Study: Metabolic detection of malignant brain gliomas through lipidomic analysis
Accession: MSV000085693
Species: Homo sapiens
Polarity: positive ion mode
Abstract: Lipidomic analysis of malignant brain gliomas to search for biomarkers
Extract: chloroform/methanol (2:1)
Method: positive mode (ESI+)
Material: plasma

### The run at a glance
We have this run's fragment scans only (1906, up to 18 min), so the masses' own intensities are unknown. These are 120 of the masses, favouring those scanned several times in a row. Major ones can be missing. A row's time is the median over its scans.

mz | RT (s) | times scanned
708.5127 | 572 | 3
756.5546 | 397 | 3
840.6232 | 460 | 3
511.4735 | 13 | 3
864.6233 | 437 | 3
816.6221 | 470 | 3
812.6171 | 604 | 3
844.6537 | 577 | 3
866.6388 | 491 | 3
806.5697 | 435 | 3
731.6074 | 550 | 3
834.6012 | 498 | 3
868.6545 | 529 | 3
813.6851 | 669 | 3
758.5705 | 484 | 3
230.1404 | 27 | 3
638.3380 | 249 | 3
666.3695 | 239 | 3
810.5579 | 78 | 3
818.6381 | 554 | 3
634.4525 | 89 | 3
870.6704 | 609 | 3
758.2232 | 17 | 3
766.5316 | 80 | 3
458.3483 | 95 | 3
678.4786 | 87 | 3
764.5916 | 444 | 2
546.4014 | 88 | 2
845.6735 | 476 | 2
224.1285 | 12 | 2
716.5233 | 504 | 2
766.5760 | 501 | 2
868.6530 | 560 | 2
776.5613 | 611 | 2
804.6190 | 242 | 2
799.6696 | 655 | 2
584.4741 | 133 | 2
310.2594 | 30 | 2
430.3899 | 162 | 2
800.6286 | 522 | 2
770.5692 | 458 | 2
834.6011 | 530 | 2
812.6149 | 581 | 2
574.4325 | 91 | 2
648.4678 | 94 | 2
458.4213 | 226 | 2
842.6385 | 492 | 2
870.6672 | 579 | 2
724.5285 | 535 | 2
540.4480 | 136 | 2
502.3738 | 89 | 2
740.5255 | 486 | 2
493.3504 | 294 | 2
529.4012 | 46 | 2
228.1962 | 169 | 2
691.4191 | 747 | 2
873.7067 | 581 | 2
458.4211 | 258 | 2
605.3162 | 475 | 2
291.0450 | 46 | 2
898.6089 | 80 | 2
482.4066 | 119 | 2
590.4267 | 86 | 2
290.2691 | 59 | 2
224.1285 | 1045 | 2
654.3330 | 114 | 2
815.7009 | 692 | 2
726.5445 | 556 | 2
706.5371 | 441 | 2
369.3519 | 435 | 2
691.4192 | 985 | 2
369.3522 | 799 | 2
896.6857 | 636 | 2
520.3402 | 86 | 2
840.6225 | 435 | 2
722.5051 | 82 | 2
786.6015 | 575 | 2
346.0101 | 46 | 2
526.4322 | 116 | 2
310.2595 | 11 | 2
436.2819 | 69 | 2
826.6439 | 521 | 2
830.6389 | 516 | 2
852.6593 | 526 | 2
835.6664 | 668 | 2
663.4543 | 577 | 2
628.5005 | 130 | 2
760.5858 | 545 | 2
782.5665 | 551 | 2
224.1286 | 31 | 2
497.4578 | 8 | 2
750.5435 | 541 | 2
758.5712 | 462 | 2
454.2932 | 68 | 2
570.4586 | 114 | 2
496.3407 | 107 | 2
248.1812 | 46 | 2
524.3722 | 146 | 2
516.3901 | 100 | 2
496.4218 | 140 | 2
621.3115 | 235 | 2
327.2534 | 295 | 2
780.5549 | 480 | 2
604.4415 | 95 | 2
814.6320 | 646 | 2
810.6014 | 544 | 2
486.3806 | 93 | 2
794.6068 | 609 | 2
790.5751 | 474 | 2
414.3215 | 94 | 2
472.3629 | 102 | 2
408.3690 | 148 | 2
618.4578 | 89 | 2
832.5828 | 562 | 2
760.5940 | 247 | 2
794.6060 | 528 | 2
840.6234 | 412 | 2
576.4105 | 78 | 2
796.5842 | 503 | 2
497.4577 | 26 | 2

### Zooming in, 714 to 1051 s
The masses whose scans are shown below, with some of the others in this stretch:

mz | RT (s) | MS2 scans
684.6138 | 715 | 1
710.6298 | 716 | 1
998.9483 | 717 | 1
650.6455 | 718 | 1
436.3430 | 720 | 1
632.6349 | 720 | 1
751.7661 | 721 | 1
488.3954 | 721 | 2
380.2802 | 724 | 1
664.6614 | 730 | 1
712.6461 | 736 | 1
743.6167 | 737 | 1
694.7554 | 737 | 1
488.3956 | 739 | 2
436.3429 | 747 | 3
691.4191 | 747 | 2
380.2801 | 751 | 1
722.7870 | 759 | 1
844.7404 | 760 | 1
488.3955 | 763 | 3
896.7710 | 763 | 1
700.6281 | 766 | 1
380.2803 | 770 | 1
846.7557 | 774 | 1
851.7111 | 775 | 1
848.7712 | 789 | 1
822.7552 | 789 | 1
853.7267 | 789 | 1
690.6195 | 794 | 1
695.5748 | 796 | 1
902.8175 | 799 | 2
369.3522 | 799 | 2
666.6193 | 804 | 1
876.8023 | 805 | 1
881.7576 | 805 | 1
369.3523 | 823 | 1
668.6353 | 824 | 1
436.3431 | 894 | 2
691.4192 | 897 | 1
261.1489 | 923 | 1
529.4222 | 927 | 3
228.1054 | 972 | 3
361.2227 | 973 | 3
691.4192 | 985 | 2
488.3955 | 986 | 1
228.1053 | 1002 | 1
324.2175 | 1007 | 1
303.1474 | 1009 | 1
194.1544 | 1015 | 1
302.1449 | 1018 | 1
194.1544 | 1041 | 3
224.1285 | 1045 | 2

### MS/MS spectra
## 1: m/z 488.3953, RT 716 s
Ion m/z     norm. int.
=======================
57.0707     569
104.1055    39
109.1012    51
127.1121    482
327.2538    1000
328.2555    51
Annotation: Ion formula probably C27H54NO6+.
Fragment ions:
m/z 57.0707 C4H9+
m/z 109.1012 C8H13+
m/z 127.1121 C8H15O+
m/z 327.2538 C19H35O4+

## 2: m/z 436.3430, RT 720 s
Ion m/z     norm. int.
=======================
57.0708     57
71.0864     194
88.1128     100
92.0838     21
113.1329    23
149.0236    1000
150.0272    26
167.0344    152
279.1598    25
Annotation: C26H46NO4+; most likely C26H42O4 as [M+NH4]+. No structure assigned. Estimated probability 0.92.
Chance of each structure for C26H42O4 [M+NH4]+:
Dinonyl phthalate, CCCCCCCCCOC(=O)c1ccccc1C(=O)OCCCCCCCCC 0.11
Octyl decyl phthalate, CCCCCCCCCCOC(=O)c1ccccc1C(=O)OCCCCCCCC 0.05
1-O-heptyl 2-O-undecyl benzene-1,2-dicarboxylate, CCCCCCCCCCCOC(=O)c1ccccc1C(=O)OCCCCCCC 0.04
bis(2-ethylheptyl) benzene-1,2-dicarboxylate, CCCCCC(CC)COC(=O)c1ccccc1C(=O)OCC(CC)CCCCC 0.03
not listed 0.77
Fragment ions:
m/z 57.0708 C4H9+
m/z 71.0864 C5H11+
m/z 149.0236 C8H5O3+
m/z 167.0344 C8H7O4+

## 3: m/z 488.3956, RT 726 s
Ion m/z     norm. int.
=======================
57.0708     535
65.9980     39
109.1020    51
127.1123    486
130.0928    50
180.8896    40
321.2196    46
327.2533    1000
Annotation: Ion formula probably C27H54NO6+.
Fragment ions:
m/z 57.0708 C4H9+
m/z 109.1020 C8H13+
m/z 127.1123 C8H15O+

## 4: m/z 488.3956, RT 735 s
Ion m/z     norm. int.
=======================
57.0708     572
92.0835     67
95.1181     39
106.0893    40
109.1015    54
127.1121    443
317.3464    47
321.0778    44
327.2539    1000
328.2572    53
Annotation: Ion formula probably C27H54NO6+.
Fragment ions:
m/z 57.0708 C4H9+
m/z 109.1015 C8H13+
m/z 127.1121 C8H15O+
m/z 327.2539 C19H35O4+

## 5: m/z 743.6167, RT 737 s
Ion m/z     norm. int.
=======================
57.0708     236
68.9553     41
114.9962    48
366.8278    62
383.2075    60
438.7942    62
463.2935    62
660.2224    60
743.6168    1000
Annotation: Ion formula C45H84NaO6+; adduct and structure open. A better scan would help confirm this.

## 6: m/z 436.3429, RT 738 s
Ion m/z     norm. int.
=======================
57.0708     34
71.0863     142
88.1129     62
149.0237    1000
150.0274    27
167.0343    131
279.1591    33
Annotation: C26H46NO4+; most likely C26H42O4 as [M+NH4]+. No structure assigned. Estimated probability 0.93. Class: Benzene and substituted derivatives.
Chance of each structure for C26H42O4 [M+NH4]+:
Dinonyl phthalate, CCCCCCCCCOC(=O)c1ccccc1C(=O)OCCCCCCCCC 0.11
Octyl decyl phthalate, CCCCCCCCCCOC(=O)c1ccccc1C(=O)OCCCCCCCC 0.05
1-O-heptyl 2-O-undecyl benzene-1,2-dicarboxylate, CCCCCCCCCCCOC(=O)c1ccccc1C(=O)OCCCCCCC 0.04
bis(2-ethylheptyl) benzene-1,2-dicarboxylate, CCCCCC(CC)COC(=O)c1ccccc1C(=O)OCC(CC)CCCCC 0.03
not listed 0.77
Fragment ions:
m/z 71.0863 C5H11+
m/z 149.0237 C8H5O3+
m/z 167.0343 C8H7O4+

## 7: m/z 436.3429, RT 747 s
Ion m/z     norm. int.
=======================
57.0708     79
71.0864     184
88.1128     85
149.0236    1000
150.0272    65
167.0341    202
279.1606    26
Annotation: C26H46NO4+; most likely C26H42O4 as [M+NH4]+. No structure assigned. Estimated probability 0.92. Class: Benzene and substituted derivatives.
Chance of each structure for C26H42O4 [M+NH4]+:
Dinonyl phthalate, CCCCCCCCCOC(=O)c1ccccc1C(=O)OCCCCCCCCC 0.11
Octyl decyl phthalate, CCCCCCCCCCOC(=O)c1ccccc1C(=O)OCCCCCCCC 0.05
1-O-heptyl 2-O-undecyl benzene-1,2-dicarboxylate, CCCCCCCCCCCOC(=O)c1ccccc1C(=O)OCCCCCCC 0.04
bis(2-ethylheptyl) benzene-1,2-dicarboxylate, CCCCCC(CC)COC(=O)c1ccccc1C(=O)OCC(CC)CCCCC 0.03
not listed 0.77
Fragment ions:
m/z 57.0708 C4H9+
m/z 71.0864 C5H11+
m/z 149.0236 C8H5O3+
m/z 167.0341 C8H7O4+

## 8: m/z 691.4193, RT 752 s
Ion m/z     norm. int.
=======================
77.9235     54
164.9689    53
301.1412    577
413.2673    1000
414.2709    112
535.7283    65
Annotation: C40H60NaO8+; most likely C40H60O8 as [M+Na]+. No structure assigned. Estimated probability 0.83.
Fragment ions:
m/z 413.2673 C24H38NaO4+

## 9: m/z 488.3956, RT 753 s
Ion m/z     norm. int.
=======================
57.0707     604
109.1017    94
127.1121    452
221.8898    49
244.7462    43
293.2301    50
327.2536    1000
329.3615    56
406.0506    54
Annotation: Ion formula probably C27H54NO6+.
Fragment ions:
m/z 57.0707 C4H9+
m/z 109.1017 C8H13+
m/z 127.1121 C8H15O+
m/z 327.2536 C19H35O4+

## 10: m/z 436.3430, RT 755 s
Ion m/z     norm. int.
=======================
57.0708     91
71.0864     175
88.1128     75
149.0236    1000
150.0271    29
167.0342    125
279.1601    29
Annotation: C26H46NO4+; most likely C26H42O4 as [M+NH4]+. No structure assigned. Estimated probability 0.92.
Chance of each structure for C26H42O4 [M+NH4]+:
Dinonyl phthalate, CCCCCCCCCOC(=O)c1ccccc1C(=O)OCCCCCCCCC 0.11
Octyl decyl phthalate, CCCCCCCCCCOC(=O)c1ccccc1C(=O)OCCCCCCCC 0.05
1-O-heptyl 2-O-undecyl benzene-1,2-dicarboxylate, CCCCCCCCCCCOC(=O)c1ccccc1C(=O)OCCCCCCC 0.04
bis(2-ethylheptyl) benzene-1,2-dicarboxylate, CCCCCC(CC)COC(=O)c1ccccc1C(=O)OCC(CC)CCCCC 0.03
not listed 0.77
Fragment ions:
m/z 57.0708 C4H9+
m/z 71.0864 C5H11+
m/z 149.0236 C8H5O3+
m/z 167.0342 C8H7O4+

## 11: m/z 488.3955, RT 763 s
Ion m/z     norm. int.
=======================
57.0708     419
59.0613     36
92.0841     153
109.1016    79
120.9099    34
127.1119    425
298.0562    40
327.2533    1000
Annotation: Ion formula probably C27H54NO6+.

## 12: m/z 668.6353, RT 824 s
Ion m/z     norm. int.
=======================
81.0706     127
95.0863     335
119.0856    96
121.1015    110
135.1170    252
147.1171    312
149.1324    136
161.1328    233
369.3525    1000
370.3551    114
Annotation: Lipid: CE 18:1 (C45H78O2, [M+NH4]+).
Fragment ions:
m/z 81.0706 C6H9+
m/z 95.0863 C7H11+
m/z 119.0856 C9H11+
m/z 121.1015 C9H13+
m/z 135.1170 C10H15+
m/z 147.1171 C11H15+
m/z 149.1324 C11H17+
m/z 161.1328 C12H17+
m/z 369.3525 C27H45+

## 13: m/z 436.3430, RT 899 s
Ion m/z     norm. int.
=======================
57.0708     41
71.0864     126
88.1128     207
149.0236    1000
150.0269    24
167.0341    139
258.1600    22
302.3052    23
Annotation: Ion formula C26H46NO4+; adduct and structure open. Estimated probability 1.00.
Fragment ions:
m/z 57.0708 C4H9+
m/z 71.0864 C5H11+
m/z 149.0236 C8H5O3+
m/z 167.0341 C8H7O4+

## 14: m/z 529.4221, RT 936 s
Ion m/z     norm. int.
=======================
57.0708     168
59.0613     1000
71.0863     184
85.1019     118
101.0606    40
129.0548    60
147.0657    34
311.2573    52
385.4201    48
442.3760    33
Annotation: Ion formula C29H57N2O6+; adduct and structure open. Another ion of the same compound would help confirm this. Estimated probability 0.94.
Fragment ions:
m/z 57.0708 C4H9+
m/z 59.0613 C2H7N2+
m/z 71.0863 C5H11+
m/z 85.1019 C6H13+
m/z 101.0606 C5H9O2+
m/z 129.0548 C6H9O3+

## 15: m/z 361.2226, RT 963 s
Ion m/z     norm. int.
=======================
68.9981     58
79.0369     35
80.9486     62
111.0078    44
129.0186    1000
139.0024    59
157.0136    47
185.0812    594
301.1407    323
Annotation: C18H32O7, seen as [M+H]+. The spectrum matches Tributyl citrate, O(CCCC)C(=O)C(O)(CC(=O)OCCCC)CC(=O)OCCCC (MSI level 2).
Fragment ions:
m/z 68.9981 C3HO2+
m/z 111.0078 C5H3O3+
m/z 129.0186 C5H5O4+
m/z 157.0136 C6H5O5+
m/z 185.0812 C9H13O4+

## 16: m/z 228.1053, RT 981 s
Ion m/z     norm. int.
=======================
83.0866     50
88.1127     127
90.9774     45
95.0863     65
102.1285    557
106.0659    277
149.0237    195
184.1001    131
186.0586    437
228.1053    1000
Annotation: Losses from the precursor: C3H6 to 186.0586. Small ions: 106.0659 C7H8N+, 102.1285 C6H16N+, 95.0863 C7H11+, 88.1127 C5H14N+.

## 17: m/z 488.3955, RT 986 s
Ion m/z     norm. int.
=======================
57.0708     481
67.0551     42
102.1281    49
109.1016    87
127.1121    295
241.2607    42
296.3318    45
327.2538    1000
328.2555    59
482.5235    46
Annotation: Ion formula probably C27H54NO6+.
Fragment ions:
m/z 57.0708 C4H9+
m/z 67.0551 C5H7+
m/z 109.1016 C8H13+
m/z 127.1121 C8H15O+
m/z 296.3318 C20H42N+
m/z 327.2538 C19H35O4+

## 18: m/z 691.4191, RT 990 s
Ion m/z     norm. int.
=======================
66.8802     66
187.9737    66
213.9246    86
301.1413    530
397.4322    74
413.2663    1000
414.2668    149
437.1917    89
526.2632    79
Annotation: Ion formula probably C40H60NaO8+. A better scan would help confirm this.

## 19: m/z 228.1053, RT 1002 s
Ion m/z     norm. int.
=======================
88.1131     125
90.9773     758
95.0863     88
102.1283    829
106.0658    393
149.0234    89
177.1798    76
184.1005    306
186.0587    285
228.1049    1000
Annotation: Losses from the precursor: C3H6 to 186.0587. Small ions: 106.0658 C7H8N+, 102.1283 C6H16N+, 95.0863 C7H11+.

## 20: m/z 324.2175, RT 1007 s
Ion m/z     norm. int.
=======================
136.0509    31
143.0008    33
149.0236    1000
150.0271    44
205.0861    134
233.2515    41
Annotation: [M+NH4]+ of C18H26O4; a weak lead is 2-O-(3-methylbutyl) 1-O-pentyl benzene-1,2-dicarboxylate, CCCCCOC(=O)c1ccccc1C(=O)OCCC(C)C or something close to it. Estimated probability 0.51. Class: Benzene and substituted derivatives.
Fragment ions:
m/z 149.0236 C8H5O3+

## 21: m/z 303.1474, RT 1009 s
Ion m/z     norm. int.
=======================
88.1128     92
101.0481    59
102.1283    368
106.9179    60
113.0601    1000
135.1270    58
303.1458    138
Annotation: Small ions: 113.0601 C6H9O2+, 102.1283 C6H16N+, 88.1128 C5H14N+. Tentative formulas, best first: C13H24N2O4P+ 0.12.

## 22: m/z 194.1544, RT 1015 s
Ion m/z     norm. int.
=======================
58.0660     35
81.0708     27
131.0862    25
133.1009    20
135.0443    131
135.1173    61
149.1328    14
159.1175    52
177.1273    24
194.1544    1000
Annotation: C12H20NO+; most likely C12H19NO as [M+H]+. No structure assigned. Estimated probability 0.72.
Fragment ions:
m/z 58.0660 C3H8N+
m/z 81.0708 C6H9+
m/z 131.0862 C10H11+
m/z 133.1009 C10H13+ (loss of C2H7NO)
m/z 135.1173 C10H15+ (loss of C2H5NO)
m/z 149.1328 C11H17+ (loss of CH3NO)
m/z 159.1175 C12H15+ (loss of H2O + NH3)
m/z 177.1273 C12H17O+ (loss of NH3)
m/z 194.1544 C12H20NO+ (precursor)

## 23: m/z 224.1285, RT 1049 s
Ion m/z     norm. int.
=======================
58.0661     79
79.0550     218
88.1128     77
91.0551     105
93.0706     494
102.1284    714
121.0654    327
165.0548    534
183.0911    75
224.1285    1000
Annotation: Ion formula C12H18NO3+; adduct and structure open. Estimated probability 1.00.
Fragment ions:
m/z 58.0661 C3H8N+
m/z 79.0550 C6H7+
m/z 88.1128 C5H14N+
m/z 91.0551 C7H7+
m/z 93.0706 C7H9+
m/z 121.0654 C8H9O+
m/z 165.0548 C9H9O3+ (loss of C3H9N)
m/z 224.1285 C12H18NO3+ (precursor)

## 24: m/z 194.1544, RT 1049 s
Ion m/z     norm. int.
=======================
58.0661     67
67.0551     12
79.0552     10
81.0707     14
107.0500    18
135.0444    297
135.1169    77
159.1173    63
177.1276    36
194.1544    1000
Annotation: C12H20NO+; most likely C12H19NO as [M+H]+. No structure assigned.

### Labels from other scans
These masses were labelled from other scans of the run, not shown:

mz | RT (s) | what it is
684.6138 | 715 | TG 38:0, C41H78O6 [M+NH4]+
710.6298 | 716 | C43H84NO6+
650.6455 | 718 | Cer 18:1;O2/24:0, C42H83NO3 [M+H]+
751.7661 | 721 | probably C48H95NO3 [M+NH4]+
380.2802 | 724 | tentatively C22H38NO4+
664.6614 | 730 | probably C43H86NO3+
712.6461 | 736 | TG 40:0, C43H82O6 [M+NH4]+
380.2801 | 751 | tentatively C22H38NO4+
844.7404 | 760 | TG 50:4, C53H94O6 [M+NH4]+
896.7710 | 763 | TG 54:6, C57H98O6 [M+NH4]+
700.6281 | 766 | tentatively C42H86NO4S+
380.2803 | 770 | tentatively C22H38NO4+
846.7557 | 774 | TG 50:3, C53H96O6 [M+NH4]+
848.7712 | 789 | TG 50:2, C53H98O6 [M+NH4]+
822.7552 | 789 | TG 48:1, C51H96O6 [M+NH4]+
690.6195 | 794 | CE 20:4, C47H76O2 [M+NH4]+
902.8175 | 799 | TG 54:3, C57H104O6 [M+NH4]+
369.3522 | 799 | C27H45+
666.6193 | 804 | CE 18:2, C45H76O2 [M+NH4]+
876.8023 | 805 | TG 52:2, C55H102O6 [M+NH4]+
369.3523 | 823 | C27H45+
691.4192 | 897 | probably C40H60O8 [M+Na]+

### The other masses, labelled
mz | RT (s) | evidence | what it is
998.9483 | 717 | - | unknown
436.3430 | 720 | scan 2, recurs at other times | probably C26H42O4 [M+NH4]+ (perhaps background, or a peak's tail)
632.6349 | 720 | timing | probably [M+H-H2O]+ of the molecule that gives 650.6455 (Cer 18:1;O2/24:0)
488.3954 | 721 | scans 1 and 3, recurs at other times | tentatively C27H54NO6+ (perhaps background, or a peak's tail)
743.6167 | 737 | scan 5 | probably C45H84NaO6+
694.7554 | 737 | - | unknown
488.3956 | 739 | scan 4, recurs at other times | tentatively C27H54NO6+ (perhaps background, or a peak's tail)
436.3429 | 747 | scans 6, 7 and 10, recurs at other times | probably C26H42O4 [M+NH4]+ (perhaps background, or a peak's tail)
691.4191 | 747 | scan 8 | probably C40H60O8 [M+Na]+
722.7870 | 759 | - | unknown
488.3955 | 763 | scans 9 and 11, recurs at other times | tentatively C27H54NO6+ (perhaps background, or a peak's tail)
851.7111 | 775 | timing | probably [M+Na]+ of the molecule that gives 846.7557 (TG 50:3)
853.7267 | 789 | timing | probably [M+Na]+ of the molecule that gives 848.7712 (TG 50:2)
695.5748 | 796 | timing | probably [M+Na]+ of the molecule that gives 690.6195 (CE 20:4)
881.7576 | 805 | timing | probably [M+Na]+ of the molecule that gives 876.8023 (TG 52:2)
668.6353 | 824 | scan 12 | CE 18:1, C45H78O2 [M+NH4]+
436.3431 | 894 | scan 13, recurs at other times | C26H46NO4+ (perhaps background, or a peak's tail)
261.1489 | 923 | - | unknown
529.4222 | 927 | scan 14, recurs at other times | probably C29H57N2O6+ (perhaps background, or a peak's tail)
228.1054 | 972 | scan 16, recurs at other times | unknown (perhaps background, or a peak's tail)
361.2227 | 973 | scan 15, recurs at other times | putatively Tributyl citrate, C18H32O7 [M+H]+, usually a lab contaminant (perhaps background, or a peak's tail)
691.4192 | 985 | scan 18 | tentatively C40H60NaO8+
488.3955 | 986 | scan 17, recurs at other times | tentatively C27H54NO6+ (perhaps background, or a peak's tail)
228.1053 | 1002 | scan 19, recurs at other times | unknown (perhaps background, or a peak's tail)
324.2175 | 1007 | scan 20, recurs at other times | tentatively 2-O-(3-methylbutyl) 1-O-pentyl benzene-1,2-dicarboxylate or an isomer, C18H26O4 [M+NH4]+, usually a lab contaminant (perhaps background, or a peak's tail)
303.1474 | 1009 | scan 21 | unknown
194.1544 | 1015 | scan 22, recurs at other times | probably C12H19NO [M+H]+ (perhaps background, or a peak's tail)
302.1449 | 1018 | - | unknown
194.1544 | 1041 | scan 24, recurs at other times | probably C12H19NO [M+H]+ (perhaps background, or a peak's tail)
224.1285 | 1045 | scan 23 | C12H18NO3+

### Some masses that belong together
- At 718 s, 2 masses probably come from one molecule, Cer 18:1;O2/24:0 (C42H83NO3): 650.6455 [M+H]+ and 632.6349 [M+H-H2O]+.
- At 774 s, 2 masses probably come from one molecule, TG 50:3 (C53H96O6): 846.7557 [M+NH4]+ and 851.7111 [M+Na]+.
- At 789 s, 2 masses probably come from one molecule, TG 50:2 (C53H98O6): 848.7712 [M+NH4]+ and 853.7267 [M+Na]+.
- At 794 s, 2 masses probably come from one molecule, CE 20:4 (C47H76O2): 690.6195 [M+NH4]+ and 695.5748 [M+Na]+.
- At 805 s, 2 masses probably come from one molecule, TG 52:2 (C55H102O6): 876.8023 [M+NH4]+ and 881.7576 [M+Na]+.